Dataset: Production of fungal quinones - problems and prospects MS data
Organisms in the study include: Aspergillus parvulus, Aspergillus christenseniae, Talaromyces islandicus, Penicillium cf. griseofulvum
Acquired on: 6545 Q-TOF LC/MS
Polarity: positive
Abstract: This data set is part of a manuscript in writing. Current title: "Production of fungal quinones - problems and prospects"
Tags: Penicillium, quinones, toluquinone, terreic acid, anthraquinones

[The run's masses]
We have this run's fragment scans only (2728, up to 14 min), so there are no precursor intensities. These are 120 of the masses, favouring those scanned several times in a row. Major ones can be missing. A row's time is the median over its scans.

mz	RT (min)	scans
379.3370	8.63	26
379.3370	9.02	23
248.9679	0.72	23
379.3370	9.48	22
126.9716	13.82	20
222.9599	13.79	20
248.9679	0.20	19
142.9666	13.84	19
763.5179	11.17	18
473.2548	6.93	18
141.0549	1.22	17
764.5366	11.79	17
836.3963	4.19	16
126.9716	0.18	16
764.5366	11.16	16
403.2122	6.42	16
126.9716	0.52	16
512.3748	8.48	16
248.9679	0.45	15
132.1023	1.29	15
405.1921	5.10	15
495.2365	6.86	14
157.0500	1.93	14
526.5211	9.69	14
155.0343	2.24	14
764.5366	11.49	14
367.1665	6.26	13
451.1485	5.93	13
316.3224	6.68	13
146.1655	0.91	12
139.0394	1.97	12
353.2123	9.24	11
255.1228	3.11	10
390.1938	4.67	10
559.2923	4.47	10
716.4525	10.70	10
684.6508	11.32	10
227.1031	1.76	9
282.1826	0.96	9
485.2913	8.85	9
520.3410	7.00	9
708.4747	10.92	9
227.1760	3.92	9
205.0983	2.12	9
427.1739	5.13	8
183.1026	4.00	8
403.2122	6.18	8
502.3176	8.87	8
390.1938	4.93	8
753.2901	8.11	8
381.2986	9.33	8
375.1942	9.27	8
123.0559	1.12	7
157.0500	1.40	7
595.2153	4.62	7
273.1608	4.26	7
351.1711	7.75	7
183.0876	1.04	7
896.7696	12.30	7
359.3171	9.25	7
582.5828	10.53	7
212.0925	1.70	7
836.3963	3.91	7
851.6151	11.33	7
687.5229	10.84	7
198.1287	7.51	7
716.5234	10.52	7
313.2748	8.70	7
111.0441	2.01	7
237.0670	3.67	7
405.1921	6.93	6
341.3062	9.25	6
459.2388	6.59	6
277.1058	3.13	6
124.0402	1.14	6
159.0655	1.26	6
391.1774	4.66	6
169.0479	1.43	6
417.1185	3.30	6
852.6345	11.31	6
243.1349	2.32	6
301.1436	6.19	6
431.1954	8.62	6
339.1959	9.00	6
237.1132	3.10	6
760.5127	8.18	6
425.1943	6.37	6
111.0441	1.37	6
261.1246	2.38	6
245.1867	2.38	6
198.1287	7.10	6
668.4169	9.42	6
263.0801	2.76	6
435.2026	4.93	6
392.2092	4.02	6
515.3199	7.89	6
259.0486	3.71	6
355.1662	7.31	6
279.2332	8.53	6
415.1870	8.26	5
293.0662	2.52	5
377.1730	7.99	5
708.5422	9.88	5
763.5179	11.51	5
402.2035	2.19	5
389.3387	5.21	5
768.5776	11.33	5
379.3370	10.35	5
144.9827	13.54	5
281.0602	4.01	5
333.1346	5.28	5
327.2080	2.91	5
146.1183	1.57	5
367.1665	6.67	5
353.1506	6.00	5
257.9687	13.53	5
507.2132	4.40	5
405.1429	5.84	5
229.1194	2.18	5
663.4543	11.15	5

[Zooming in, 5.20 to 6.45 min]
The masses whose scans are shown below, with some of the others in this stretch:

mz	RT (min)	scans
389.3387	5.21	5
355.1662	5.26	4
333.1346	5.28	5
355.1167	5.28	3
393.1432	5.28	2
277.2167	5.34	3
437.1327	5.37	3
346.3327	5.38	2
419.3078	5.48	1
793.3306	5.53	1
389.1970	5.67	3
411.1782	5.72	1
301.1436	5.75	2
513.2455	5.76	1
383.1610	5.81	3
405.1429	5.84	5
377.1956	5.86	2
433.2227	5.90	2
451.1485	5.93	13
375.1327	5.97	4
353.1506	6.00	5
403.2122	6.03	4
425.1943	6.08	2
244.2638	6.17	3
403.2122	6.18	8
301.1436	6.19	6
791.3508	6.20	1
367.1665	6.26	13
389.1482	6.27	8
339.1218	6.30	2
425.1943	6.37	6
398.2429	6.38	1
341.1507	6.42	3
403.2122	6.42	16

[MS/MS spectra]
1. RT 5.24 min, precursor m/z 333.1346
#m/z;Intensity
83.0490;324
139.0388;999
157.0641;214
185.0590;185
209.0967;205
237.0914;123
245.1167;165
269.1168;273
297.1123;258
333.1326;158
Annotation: C18H21O6+; most likely C18H20O6 as [M+H]+. No structure assigned. Confidence 0.96.
Peaks:
- m/z 83.0490 C5H7O+
- m/z 139.0388 C7H7O3+
- m/z 157.0641 C11H9O+
- m/z 185.0590 C12H9O2+
- m/z 209.0967 C15H13O+
- m/z 237.0914 C16H13O2+
- m/z 245.1167 C15H17O3+ (loss of C3H4O3)
- m/z 269.1168 C17H17O3+ (loss of CH2O2 + H2O)
- m/z 297.1123 C18H17O4+ (loss of 2 H2O)
- m/z 333.1326 precursor

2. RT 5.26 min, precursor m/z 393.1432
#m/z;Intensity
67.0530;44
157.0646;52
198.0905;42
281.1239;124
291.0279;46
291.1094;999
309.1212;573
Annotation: Ion formula probably C20H22N2NaO5+. Confidence 0.69. Class: Isoindoles and derivatives. A better scan would help confirm this.
Chance of each structure for C20H22N2O5 [M+Na]+:
- Speradine D, CC(=O)CC(=O)N1C(=O)C2C(Cc3cccc4c3C2(O)C(=O)N4C)C1(C)C (0.29)
- something else (0.71)
Peaks:
- m/z 67.0530 C5H7+
- m/z 157.0646 C11H9O+
- m/z 198.0905 C13H12NO+
- m/z 281.1239 C15H18N2NaO2+
- m/z 291.1094 C16H16N2NaO2+

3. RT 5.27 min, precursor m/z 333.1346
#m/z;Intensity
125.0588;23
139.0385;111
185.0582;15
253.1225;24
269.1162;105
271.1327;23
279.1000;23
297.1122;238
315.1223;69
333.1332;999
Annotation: C18H21O6+; most likely C18H20O6 as [M+H]+. No structure assigned. Confidence 0.96.
Peaks:
- m/z 125.0588 C7H9O2+
- m/z 139.0385 C7H7O3+
- m/z 185.0582 C12H9O2+
- m/z 253.1225 C17H17O2+ (loss of CH4O4)
- m/z 269.1162 C17H17O3+ (loss of CH2O2 + H2O)
- m/z 271.1327 C17H19O3+ (loss of CH2O3)
- m/z 279.1000 C18H15O3+ (loss of 3 H2O)
- m/z 297.1122 C18H17O4+ (loss of 2 H2O)
- m/z 315.1223 C18H19O5+ (loss of H2O)
- m/z 333.1332 precursor

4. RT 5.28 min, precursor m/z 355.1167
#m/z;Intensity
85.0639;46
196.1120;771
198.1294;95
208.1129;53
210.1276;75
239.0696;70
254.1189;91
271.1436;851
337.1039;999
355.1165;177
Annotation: Comes out with scan 1, and the two masses fit one molecule, C18H20O6, as [M+H]+ there and [M+Na]+ here. So this ion is probably C18H20NaO6+.

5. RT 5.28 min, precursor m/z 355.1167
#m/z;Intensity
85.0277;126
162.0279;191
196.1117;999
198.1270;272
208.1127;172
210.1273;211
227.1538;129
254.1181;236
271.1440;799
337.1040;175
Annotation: Elutes with scan 1, and together they fit one molecule, C18H20O6, as [M+H]+ there and [M+Na]+ here. The ion is then C18H20NaO6+.

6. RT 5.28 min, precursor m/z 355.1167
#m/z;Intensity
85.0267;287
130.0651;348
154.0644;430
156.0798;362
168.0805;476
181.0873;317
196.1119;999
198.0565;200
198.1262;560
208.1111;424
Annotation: Appears at about the same time as scan 1, and the two masses fit one molecule, C18H20O6, as [M+H]+ there and [M+Na]+ here. The ion is then C18H20NaO6+.

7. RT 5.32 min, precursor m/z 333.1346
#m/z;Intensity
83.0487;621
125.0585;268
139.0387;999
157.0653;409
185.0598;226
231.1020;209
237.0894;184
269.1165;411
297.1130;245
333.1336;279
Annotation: C18H21O6+; most likely C18H20O6 as [M+H]+. No structure assigned. Confidence 0.94.
Peaks:
- m/z 83.0487 C5H7O+
- m/z 125.0585 C7H9O2+
- m/z 139.0387 C7H7O3+
- m/z 157.0653 C11H9O+
- m/z 185.0598 C12H9O2+
- m/z 231.1020 C14H15O3+
- m/z 237.0894 C16H13O2+
- m/z 269.1165 C17H17O3+ (loss of CH2O2 + H2O)
- m/z 297.1130 C18H17O4+ (loss of 2 H2O)
- m/z 333.1336 precursor

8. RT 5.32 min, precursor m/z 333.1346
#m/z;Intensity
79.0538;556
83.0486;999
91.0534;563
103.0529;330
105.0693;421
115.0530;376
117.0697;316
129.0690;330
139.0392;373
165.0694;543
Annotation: C18H21O6+; most likely C18H20O6 as [M+H]+. No structure assigned. Confidence 0.93.
Peaks:
- m/z 79.0538 C6H7+
- m/z 83.0486 C5H7O+
- m/z 91.0534 C7H7+
- m/z 103.0529 C8H7+
- m/z 105.0693 C8H9+
- m/z 115.0530 C9H7+
- m/z 117.0697 C9H9+
- m/z 129.0690 C10H9+
- m/z 139.0392 C7H7O3+
- m/z 165.0694 C13H9+

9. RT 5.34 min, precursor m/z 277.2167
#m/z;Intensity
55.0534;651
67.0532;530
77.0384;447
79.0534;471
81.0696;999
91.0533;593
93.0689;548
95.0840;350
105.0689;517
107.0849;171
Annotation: The ion is C18H29O2+. Confidence 1.00.
Peaks:
- m/z 55.0534 C4H7+
- m/z 67.0532 C5H7+
- m/z 77.0384 C6H5+
- m/z 79.0534 C6H7+
- m/z 81.0696 C6H9+
- m/z 91.0533 C7H7+
- m/z 93.0689 C7H9+
- m/z 95.0840 C7H11+
- m/z 105.0689 C8H9+
- m/z 107.0849 C8H11+

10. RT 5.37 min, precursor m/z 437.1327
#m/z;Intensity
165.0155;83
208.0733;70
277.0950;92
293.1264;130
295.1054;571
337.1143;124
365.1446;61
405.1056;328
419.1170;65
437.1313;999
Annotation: C21H22N2NaO7+; most likely C21H22N2O7 as [M+Na]+. No structure assigned. Confidence 0.91.
Peaks:
- m/z 165.0155 C6H6NaO4+
- m/z 208.0733 C12H11NNaO+
- m/z 337.1143 C17H18N2NaO4+
- m/z 365.1446 C19H22N2NaO4+ (loss of C2O3)
- m/z 405.1056 C20H18N2NaO6+ (loss of CH4O)
- m/z 419.1170 C21H20N2NaO6+ (loss of H2O)
- m/z 437.1313 precursor

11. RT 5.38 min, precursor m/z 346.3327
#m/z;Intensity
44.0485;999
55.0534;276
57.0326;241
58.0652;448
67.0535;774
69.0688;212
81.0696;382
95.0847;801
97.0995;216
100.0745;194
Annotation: C20H44NO3+; most likely C20H43NO3 as [M+H]+. No structure assigned. Confidence 0.95.
Peaks:
- m/z 44.0485 C2H6N+
- m/z 55.0534 C4H7+
- m/z 57.0326 C3H5O+
- m/z 58.0652 C3H8N+
- m/z 67.0535 C5H7+
- m/z 69.0688 C5H9+
- m/z 81.0696 C6H9+
- m/z 95.0847 C7H11+
- m/z 100.0745 C5H10NO+

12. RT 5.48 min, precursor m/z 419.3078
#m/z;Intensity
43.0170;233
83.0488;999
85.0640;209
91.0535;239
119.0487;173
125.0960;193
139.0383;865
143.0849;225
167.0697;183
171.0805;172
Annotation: By mass alone: 143.0849 C11H11+, 91.0535 C7H7+, 43.0170 C2H3O+. Often a marker: 91.0535 (benzyl or tropylium); isomers are possible.

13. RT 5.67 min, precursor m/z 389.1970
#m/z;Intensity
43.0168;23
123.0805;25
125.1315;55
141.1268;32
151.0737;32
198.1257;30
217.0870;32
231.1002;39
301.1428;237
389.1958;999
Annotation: Ion formula probably C22H29O6+. Confidence 0.79.
Chance of each structure for C22H28O6 [M+H]+:
- 7-desmethylcitreoviridin, COc1cc(=O)oc(C=CC=CC=CC=CC2(C)OC(C)C(C)(O)C2O)c1C (0.17)
- something else (0.83)
Peaks:
- m/z 43.0168 C2H3O+
- m/z 123.0805 C8H11O+
- m/z 125.1315 C9H17+
- m/z 141.1268 C9H17O+
- m/z 151.0737 C9H11O2+
- m/z 231.1002 C14H15O3+
- m/z 301.1428 C18H21O4+ (loss of C4H8O2)
- m/z 389.1958 precursor

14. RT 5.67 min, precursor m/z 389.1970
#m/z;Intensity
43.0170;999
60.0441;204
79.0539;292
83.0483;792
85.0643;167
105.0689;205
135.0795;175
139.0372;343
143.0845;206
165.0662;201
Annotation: C22H29O6+; most likely C22H28O6 as [M+H]+. No structure assigned. Confidence 0.96.
Peaks:
- m/z 43.0170 C2H3O+
- m/z 79.0539 C6H7+
- m/z 83.0483 C5H7O+
- m/z 85.0643 C5H9O+
- m/z 105.0689 C8H9+
- m/z 135.0795 C9H11O+
- m/z 143.0845 C11H11+

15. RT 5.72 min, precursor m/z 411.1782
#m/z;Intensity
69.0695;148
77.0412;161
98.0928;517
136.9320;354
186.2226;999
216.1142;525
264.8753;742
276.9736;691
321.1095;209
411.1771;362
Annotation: Elutes with scan 14, and the two masses fit one molecule, C22H28O6, as [M+H]+ there and [M+Na]+ here. The ion is then C22H28NaO6+.

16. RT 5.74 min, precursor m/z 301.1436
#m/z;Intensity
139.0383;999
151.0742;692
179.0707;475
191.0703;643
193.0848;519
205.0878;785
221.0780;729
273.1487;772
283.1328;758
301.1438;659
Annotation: Ion formula probably C18H21O4+. Confidence 0.89.
Peaks:
- m/z 139.0383 C7H7O3+
- m/z 151.0742 C9H11O2+
- m/z 179.0707 C10H11O3+
- m/z 191.0703 C11H11O3+
- m/z 193.0848 C11H13O3+
- m/z 273.1487 C17H21O3+ (loss of CO)
- m/z 283.1328 C18H19O3+ (loss of H2O)
- m/z 301.1438 precursor

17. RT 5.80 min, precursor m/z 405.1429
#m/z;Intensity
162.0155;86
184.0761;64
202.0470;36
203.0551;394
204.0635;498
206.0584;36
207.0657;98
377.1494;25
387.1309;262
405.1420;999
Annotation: Candidate ion formulas, none certain: C21H22N2NaO5+, score 0.50; C18H21N4O7+, score 0.36. If right, neutral C21H22N2O5, [M+Na]+. If C21H22N2NaO5+: peaks explained: 387.1309 C21H20N2NaO4+, 207.0657 C11H11O4+, 206.0584 C14H8NO+, 202.0470 C9H9NNaO3+, 184.0761 C12H10NO+, 162.0155 C6H5NNaO3+. Neutral losses: H2O to 387.1309.

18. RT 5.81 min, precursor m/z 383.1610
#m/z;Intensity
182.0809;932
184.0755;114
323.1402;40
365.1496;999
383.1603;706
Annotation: C21H23N2O5+; most likely C21H22N2O5 as [M+H]+. No structure assigned. Confidence 0.86.
Chance of each structure for C21H22N2O5 [M+H]+:
- 3-hydroxysperadine A, CC(O)=C1C(=O)C2C3C(Cc4cccc5c4C3(O)C(=O)N5C)C(C)(C)N2C1=O (0.50)
- something else (0.50)
Peaks:
- m/z 182.0809 C9H12NO3+
- m/z 184.0755 C12H10NO+
- m/z 365.1496 C21H21N2O4+ (loss of H2O)
- m/z 383.1603 precursor

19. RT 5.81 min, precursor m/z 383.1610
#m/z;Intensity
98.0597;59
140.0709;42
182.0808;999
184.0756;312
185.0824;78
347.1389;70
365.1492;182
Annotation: C21H23N2O5+ fits the precursor's mass; [M+H]+ of C21H22N2O5. Structure not assigned.
Peaks:
- m/z 98.0597 C5H8NO+
- m/z 140.0709 C7H10NO2+
- m/z 182.0808 C9H12NO3+
- m/z 184.0756 C12H10NO+
- m/z 347.1389 C21H19N2O3+ (loss of 2 H2O)
- m/z 365.1492 C21H21N2O4+ (loss of H2O)

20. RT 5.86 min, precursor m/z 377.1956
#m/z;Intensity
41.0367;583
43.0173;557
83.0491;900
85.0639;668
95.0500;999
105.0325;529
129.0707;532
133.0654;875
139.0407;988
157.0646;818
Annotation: Ion formula probably C21H29O6+. Confidence 0.57.
Chance of each structure for C21H28O6 [M+H]+:
- Rhipocephalin, CC(=O)OC=CC(=COC(C)=O)C(CC=C(C)C=CC=C(C)C)OC(C)=O (0.16)
- something else (0.84)
Peaks:
- m/z 43.0173 C2H3O+
- m/z 83.0491 C5H7O+
- m/z 85.0639 C5H9O+
- m/z 105.0325 C7H5O+
- m/z 133.0654 C9H9O+
- m/z 157.0646 C11H9O+

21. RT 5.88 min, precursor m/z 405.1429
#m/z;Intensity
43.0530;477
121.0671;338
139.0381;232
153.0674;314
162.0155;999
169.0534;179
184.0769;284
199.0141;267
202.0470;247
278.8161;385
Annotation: Appears at about the same time as scan 18, and the two masses fit one molecule, C21H22N2O5, as [M+H]+ there and [M+Na]+ here. So this ion is probably C21H22N2NaO5+.
Peaks:
- m/z 43.0530 C3H7+
- m/z 139.0381 C7H7O3+
- m/z 162.0155 C6H5NNaO3+
- m/z 202.0470 C9H9NNaO3+

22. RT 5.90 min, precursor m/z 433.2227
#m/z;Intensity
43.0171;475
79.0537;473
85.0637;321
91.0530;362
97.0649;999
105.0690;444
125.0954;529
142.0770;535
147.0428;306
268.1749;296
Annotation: Ion formula probably C24H33O7+. Confidence 0.69.
Chance of each structure for C24H32O7 [M+H]+:
- Etiproston, O=C(O)CCCC=CCC1C(O)CC(O)C1C=CC1(COc2ccccc2)OCCO1 (0.25)
- C=C1C(=O)OC2C1C(OC(C)=O)CC(C)=CC(OC(C)=O)CC(C)=CCCC1(C)OC21 (0.11)
- something else (0.64)
Peaks:
- m/z 43.0171 C2H3O+
- m/z 79.0537 C6H7+
- m/z 85.0637 C5H9O+
- m/z 91.0530 C7H7+
- m/z 97.0649 C6H9O+
- m/z 105.0690 C8H9+
- m/z 125.0954 C8H13O+
- m/z 142.0770 C11H10+•
- m/z 147.0428 C9H7O2+

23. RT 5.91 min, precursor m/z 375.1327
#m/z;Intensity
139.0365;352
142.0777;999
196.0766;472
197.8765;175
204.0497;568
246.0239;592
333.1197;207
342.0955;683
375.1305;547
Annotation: C20H20N2NaO4+; most likely C20H20N2O4 as [M+Na]+. No structure assigned. Another ion of the same compound would help confirm this. Confidence 0.92.
Peaks:
- m/z 139.0365 C5H8NaO3+
- m/z 142.0777 C11H10+•
- m/z 204.0497 C8H9N2NaO3+•
- m/z 333.1197 C18H18N2NaO3+ (loss of C2H2O)
- m/z 375.1305 precursor

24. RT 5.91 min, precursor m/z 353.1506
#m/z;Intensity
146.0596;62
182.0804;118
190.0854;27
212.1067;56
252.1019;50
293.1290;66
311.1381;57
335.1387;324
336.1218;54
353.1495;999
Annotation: Appears at about the same time as scan 23, and together they fit one molecule, C20H20N2O4, as [M+Na]+ there and [M+H]+ here. That would make the ion C20H21N2O4+.
Chance of each structure for C20H20N2O4 [M+H]+:
- CC(=O)C1=C(O)C2C3C4C(=O)Nc5cccc(c54)CC3C(C)(C)N2C1=O (in silico) (0.12)
- something else (0.88)
Peaks:
- m/z 146.0596 C9H8NO+
- m/z 182.0804 C9H12NO3+
- m/z 190.0854 C11H12NO2+
- m/z 212.1067 C14H14NO+
- m/z 252.1019 C16H14NO2+
- m/z 293.1290 C18H17N2O2+ (loss of C2H4O2)
- m/z 311.1381 C18H19N2O3+ (loss of C2H2O)
- m/z 335.1387 C20H19N2O3+ (loss of H2O)
- m/z 336.1218 C20H18NO4+ (loss of NH3)
- m/z 353.1495 precursor

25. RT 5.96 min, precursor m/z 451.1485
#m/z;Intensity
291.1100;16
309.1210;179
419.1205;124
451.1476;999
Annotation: Ion formula probably C22H24N2NaO7+. Confidence 0.77.
Peaks:
- m/z 419.1205 C21H20N2NaO6+ (loss of CH4O)
- m/z 451.1476 precursor

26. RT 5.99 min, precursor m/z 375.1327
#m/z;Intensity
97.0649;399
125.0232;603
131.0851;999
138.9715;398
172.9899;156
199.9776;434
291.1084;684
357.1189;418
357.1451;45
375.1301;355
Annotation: C20H20N2NaO4+; most likely C20H20N2O4 as [M+Na]+. No structure assigned. Another ion of the same compound would help confirm this. Confidence 0.92.
Peaks:
- m/z 97.0649 C6H9O+
- m/z 125.0232 C6H5O3+
- m/z 131.0851 C10H11+
- m/z 291.1084 C16H16N2NaO2+ (loss of C4H4O2)
- m/z 357.1189 C20H18N2NaO3+ (loss of H2O)
- m/z 375.1301 precursor

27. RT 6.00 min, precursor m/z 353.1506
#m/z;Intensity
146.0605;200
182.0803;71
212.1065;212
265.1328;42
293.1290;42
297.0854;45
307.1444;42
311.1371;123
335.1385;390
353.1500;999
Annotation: Appears at about the same time as scan 23, and the two masses fit one molecule, C20H20N2O4, as [M+Na]+ there and [M+H]+ here. So this ion is probably C20H21N2O4+.
Chance of each structure for C20H20N2O4 [M+H]+:
- CC(=O)C1=C(O)C2C3C4C(=O)Nc5cccc(c54)CC3C(C)(C)N2C1=O (in silico) (0.12)
- something else (0.88)
Peaks:
- m/z 146.0605 C9H8NO+
- m/z 182.0803 C9H12NO3+
- m/z 212.1065 C14H14NO+
- m/z 265.1328 C17H17N2O+ (loss of C3H4O3)
- m/z 293.1290 C18H17N2O2+ (loss of C2H4O2)
- m/z 297.0854 C16H13N2O4+ (loss of C4H8)
- m/z 307.1444 C19H19N2O2+ (loss of CH2O2)
- m/z 311.1371 C18H19N2O3+ (loss of C2H2O)
- m/z 335.1385 C20H19N2O3+ (loss of H2O)
- m/z 353.1500 precursor

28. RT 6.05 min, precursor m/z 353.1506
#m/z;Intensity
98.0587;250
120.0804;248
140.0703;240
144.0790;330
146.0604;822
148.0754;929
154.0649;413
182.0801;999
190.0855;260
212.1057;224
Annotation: Comes out with scan 23, and the two masses fit one molecule, C20H20N2O4, as [M+Na]+ there and [M+H]+ here. The ion is then C20H21N2O4+.
Peaks:
- m/z 98.0587 C5H8NO+
- m/z 120.0804 C8H10N+
- m/z 140.0703 C7H10NO2+
- m/z 144.0790 C10H10N+
- m/z 146.0604 C9H8NO+
- m/z 148.0754 C9H10NO+
- m/z 154.0649 C11H8N+
- m/z 182.0801 C9H12NO3+
- m/z 190.0855 C11H12NO2+
- m/z 212.1057 C14H14NO+

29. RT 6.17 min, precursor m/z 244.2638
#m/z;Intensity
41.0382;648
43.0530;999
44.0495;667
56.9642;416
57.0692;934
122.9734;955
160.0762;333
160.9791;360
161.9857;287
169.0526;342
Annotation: Ion formula probably C15H34NO+. Much of the strong signal is not assigned to this ion.

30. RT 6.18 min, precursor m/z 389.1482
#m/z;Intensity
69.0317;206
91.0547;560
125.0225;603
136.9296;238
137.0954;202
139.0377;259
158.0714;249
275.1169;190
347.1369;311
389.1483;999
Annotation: C21H22N2NaO4+; most likely C21H22N2O4 as [M+Na]+. No structure assigned. Confidence 0.91. Class: Isoindoles and derivatives. Another ion of the same compound would help confirm this.
Peaks:
- m/z 69.0317 C2H6NaO+
- m/z 91.0547 C7H7+
- m/z 125.0225 C6H5O3+
- m/z 137.0954 C9H13O+
- m/z 139.0377 C7H7O3+
- m/z 158.0714 C11H10O+•
- m/z 275.1169 C18H15N2O+
- m/z 389.1483 precursor

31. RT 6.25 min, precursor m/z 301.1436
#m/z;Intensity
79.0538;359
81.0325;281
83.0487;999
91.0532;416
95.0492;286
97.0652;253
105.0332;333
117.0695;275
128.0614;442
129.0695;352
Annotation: The ion is C18H21O4+. May be an in-source fragment. Confidence 0.95.
Peaks:
- m/z 79.0538 C6H7+
- m/z 81.0325 C5H5O+
- m/z 83.0487 C5H7O+
- m/z 91.0532 C7H7+
- m/z 95.0492 C6H7O+
- m/z 97.0652 C6H9O+
- m/z 105.0332 C7H5O+
- m/z 117.0695 C9H9+
- m/z 128.0614 C10H8+•
- m/z 129.0695 C10H9+

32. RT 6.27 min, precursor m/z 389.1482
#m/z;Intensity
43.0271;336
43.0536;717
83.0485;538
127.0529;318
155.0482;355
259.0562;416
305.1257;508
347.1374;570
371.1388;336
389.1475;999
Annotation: C21H22N2NaO4+; most likely C21H22N2O4 as [M+Na]+. No structure assigned. Another ion of the same compound would help confirm this. Confidence 0.85.
Peaks:
- m/z 43.0536 C3H7+
- m/z 83.0485 C5H7O+
- m/z 127.0529 C10H7+
- m/z 155.0482 C11H7O+
- m/z 389.1475 precursor

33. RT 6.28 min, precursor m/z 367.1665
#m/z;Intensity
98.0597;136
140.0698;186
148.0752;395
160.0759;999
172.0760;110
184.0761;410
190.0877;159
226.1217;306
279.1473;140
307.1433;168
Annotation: Neutral losses: C2H4O2 to 307.1433.

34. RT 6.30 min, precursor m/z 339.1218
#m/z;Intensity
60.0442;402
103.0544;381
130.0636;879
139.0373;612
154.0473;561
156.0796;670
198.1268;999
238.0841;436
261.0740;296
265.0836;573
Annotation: Neutral losses: C6H6 to 261.0740. By mass alone: 156.0796 C11H10N+, 103.0544 C8H7+, 60.0442 C2H6NO+.

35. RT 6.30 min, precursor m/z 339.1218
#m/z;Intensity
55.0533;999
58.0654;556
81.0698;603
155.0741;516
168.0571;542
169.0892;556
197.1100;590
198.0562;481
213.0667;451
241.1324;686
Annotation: The ion is C18H20NaO5+. Another ion of the same compound would help confirm this. Much of the strong signal is not assigned to this ion.

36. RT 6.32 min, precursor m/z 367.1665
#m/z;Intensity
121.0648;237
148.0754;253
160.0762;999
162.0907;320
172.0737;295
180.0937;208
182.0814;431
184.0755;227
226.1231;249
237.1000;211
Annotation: Ion formula probably C21H23N2O4+. Confidence 0.55.
Chance of each structure for C21H22N2O4 [M+H]+:
- Speradine a, CC(=O)C1=C(O)C2C3C4C(=O)N(C)c5cccc(c54)CC3C(C)(C)N2C1=O (0.07)
- CC=C(C=O)C1CC2c3[nH]c4ccc(O)cc4c3CCN2C=C1C(=O)OC (0.05)
- something else (0.88)
Peaks:
- m/z 121.0648 C8H9O+
- m/z 148.0754 C9H10NO+
- m/z 160.0762 C10H10NO+
- m/z 162.0907 C10H12NO+
- m/z 172.0737 C11H10NO+
- m/z 180.0937 C14H12+•
- m/z 182.0814 C9H12NO3+
- m/z 184.0755 C12H10NO+
- m/z 226.1231 C15H16NO+
- m/z 237.1000 C15H13N2O+

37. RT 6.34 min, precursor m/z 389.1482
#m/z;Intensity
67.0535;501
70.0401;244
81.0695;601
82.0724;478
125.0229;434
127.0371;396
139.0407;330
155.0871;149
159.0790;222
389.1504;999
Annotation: By mass alone: 81.0695 C6H9+, 67.0535 C5H7+.

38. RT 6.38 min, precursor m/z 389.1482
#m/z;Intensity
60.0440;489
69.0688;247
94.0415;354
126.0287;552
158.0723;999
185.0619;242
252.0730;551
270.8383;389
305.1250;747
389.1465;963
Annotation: C21H22N2NaO4+; most likely C21H22N2O4 as [M+Na]+. No structure assigned. Another ion of the same compound would help confirm this. Confidence 0.90.
Peaks:
- m/z 60.0440 C2H6NO+
- m/z 69.0688 C5H9+
- m/z 94.0415 C6H6O+•
- m/z 158.0723 C11H10O+•
- m/z 252.0730 C14H13NaO3+•
- m/z 389.1465 precursor

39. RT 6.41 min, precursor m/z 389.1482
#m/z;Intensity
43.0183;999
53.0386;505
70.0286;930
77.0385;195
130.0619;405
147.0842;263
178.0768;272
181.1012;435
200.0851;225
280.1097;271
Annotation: By mass alone: 77.0385 C6H5+, 70.0286 C3H4NO+, 53.0386 C4H5+, 43.0183 C2H3O+.

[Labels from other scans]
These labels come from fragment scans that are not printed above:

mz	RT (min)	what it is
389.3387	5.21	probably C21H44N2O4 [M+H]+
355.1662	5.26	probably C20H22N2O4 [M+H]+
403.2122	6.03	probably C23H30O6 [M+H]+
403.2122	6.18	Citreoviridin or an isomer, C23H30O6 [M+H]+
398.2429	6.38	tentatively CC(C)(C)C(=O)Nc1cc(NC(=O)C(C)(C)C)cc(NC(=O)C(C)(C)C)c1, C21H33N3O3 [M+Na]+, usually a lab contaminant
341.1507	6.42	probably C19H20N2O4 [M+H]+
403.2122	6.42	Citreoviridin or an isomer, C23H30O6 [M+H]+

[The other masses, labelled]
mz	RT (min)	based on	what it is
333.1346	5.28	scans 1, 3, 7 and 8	probably C18H20O6 [M+H]+
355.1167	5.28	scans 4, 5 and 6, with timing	probably [M+Na]+ of the molecule that gives 333.1346 (C18H20O6)
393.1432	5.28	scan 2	tentatively C20H22N2NaO5+
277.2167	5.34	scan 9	C18H29O2+
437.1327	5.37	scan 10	probably C21H22N2O7 [M+Na]+
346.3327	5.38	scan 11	probably C20H43NO3 [M+H]+
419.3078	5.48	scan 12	unknown
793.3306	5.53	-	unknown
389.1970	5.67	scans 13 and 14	probably C22H28O6 [M+H]+
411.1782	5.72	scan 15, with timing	probably [M+Na]+ of the molecule that gives 389.1970 (C22H28O6)
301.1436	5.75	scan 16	tentatively C18H21O4+
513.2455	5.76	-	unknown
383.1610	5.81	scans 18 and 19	probably C21H22N2O5 [M+H]+
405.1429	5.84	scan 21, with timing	probably [M+Na]+ of the molecule that gives 383.1610 (C21H22N2O5)
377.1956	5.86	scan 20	tentatively C21H29O6+
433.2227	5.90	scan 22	tentatively C24H33O7+
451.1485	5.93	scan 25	tentatively C22H24N2NaO7+
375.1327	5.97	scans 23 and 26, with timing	probably [M+Na]+ of the molecule that gives 353.1506 (C20H20N2O4)
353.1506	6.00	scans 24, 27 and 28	probably C20H20N2O4 [M+H]+
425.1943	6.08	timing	probably [M+Na]+ of the molecule that gives 403.2122 (C23H30O6)
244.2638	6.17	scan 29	tentatively C15H34NO+ (the spectrum may be mixed)
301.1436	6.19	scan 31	C18H21O4+
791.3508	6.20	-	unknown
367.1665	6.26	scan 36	tentatively C21H23N2O4+
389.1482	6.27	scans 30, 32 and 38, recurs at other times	probably C21H22N2O4 [M+Na]+ (perhaps background, or a peak's tail)
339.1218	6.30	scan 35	probably C18H20NaO5+ (the spectrum may be mixed)
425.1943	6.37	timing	probably [M+Na]+ of the molecule that gives 403.2122 (Citreoviridin or an isomer)

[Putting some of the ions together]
- At 5.28 min, 2 masses probably come from one molecule, C18H20O6: 333.1346 [M+H]+ and 355.1167 [M+Na]+.
- At 5.67 min, 2 masses probably come from one molecule, C22H28O6: 389.1970 [M+H]+ and 411.1782 [M+Na]+.
- At 5.81 min, 2 masses probably come from one molecule, C21H22N2O5: 383.1610 [M+H]+ and 405.1429 [M+Na]+.
- At 6.00 min, 2 masses probably come from one molecule, C20H20N2O4: 353.1506 [M+H]+ and 375.1327 [M+Na]+.
- At 6.03 min, 2 masses probably come from one molecule, C23H30O6: 403.2122 [M+H]+ and 425.1943 [M+Na]+.
- At 6.42 min, 2 masses probably come from one molecule, Citreoviridin or an isomer (C23H30O6): 403.2122 [M+H]+ and 425.1943 [M+Na]+.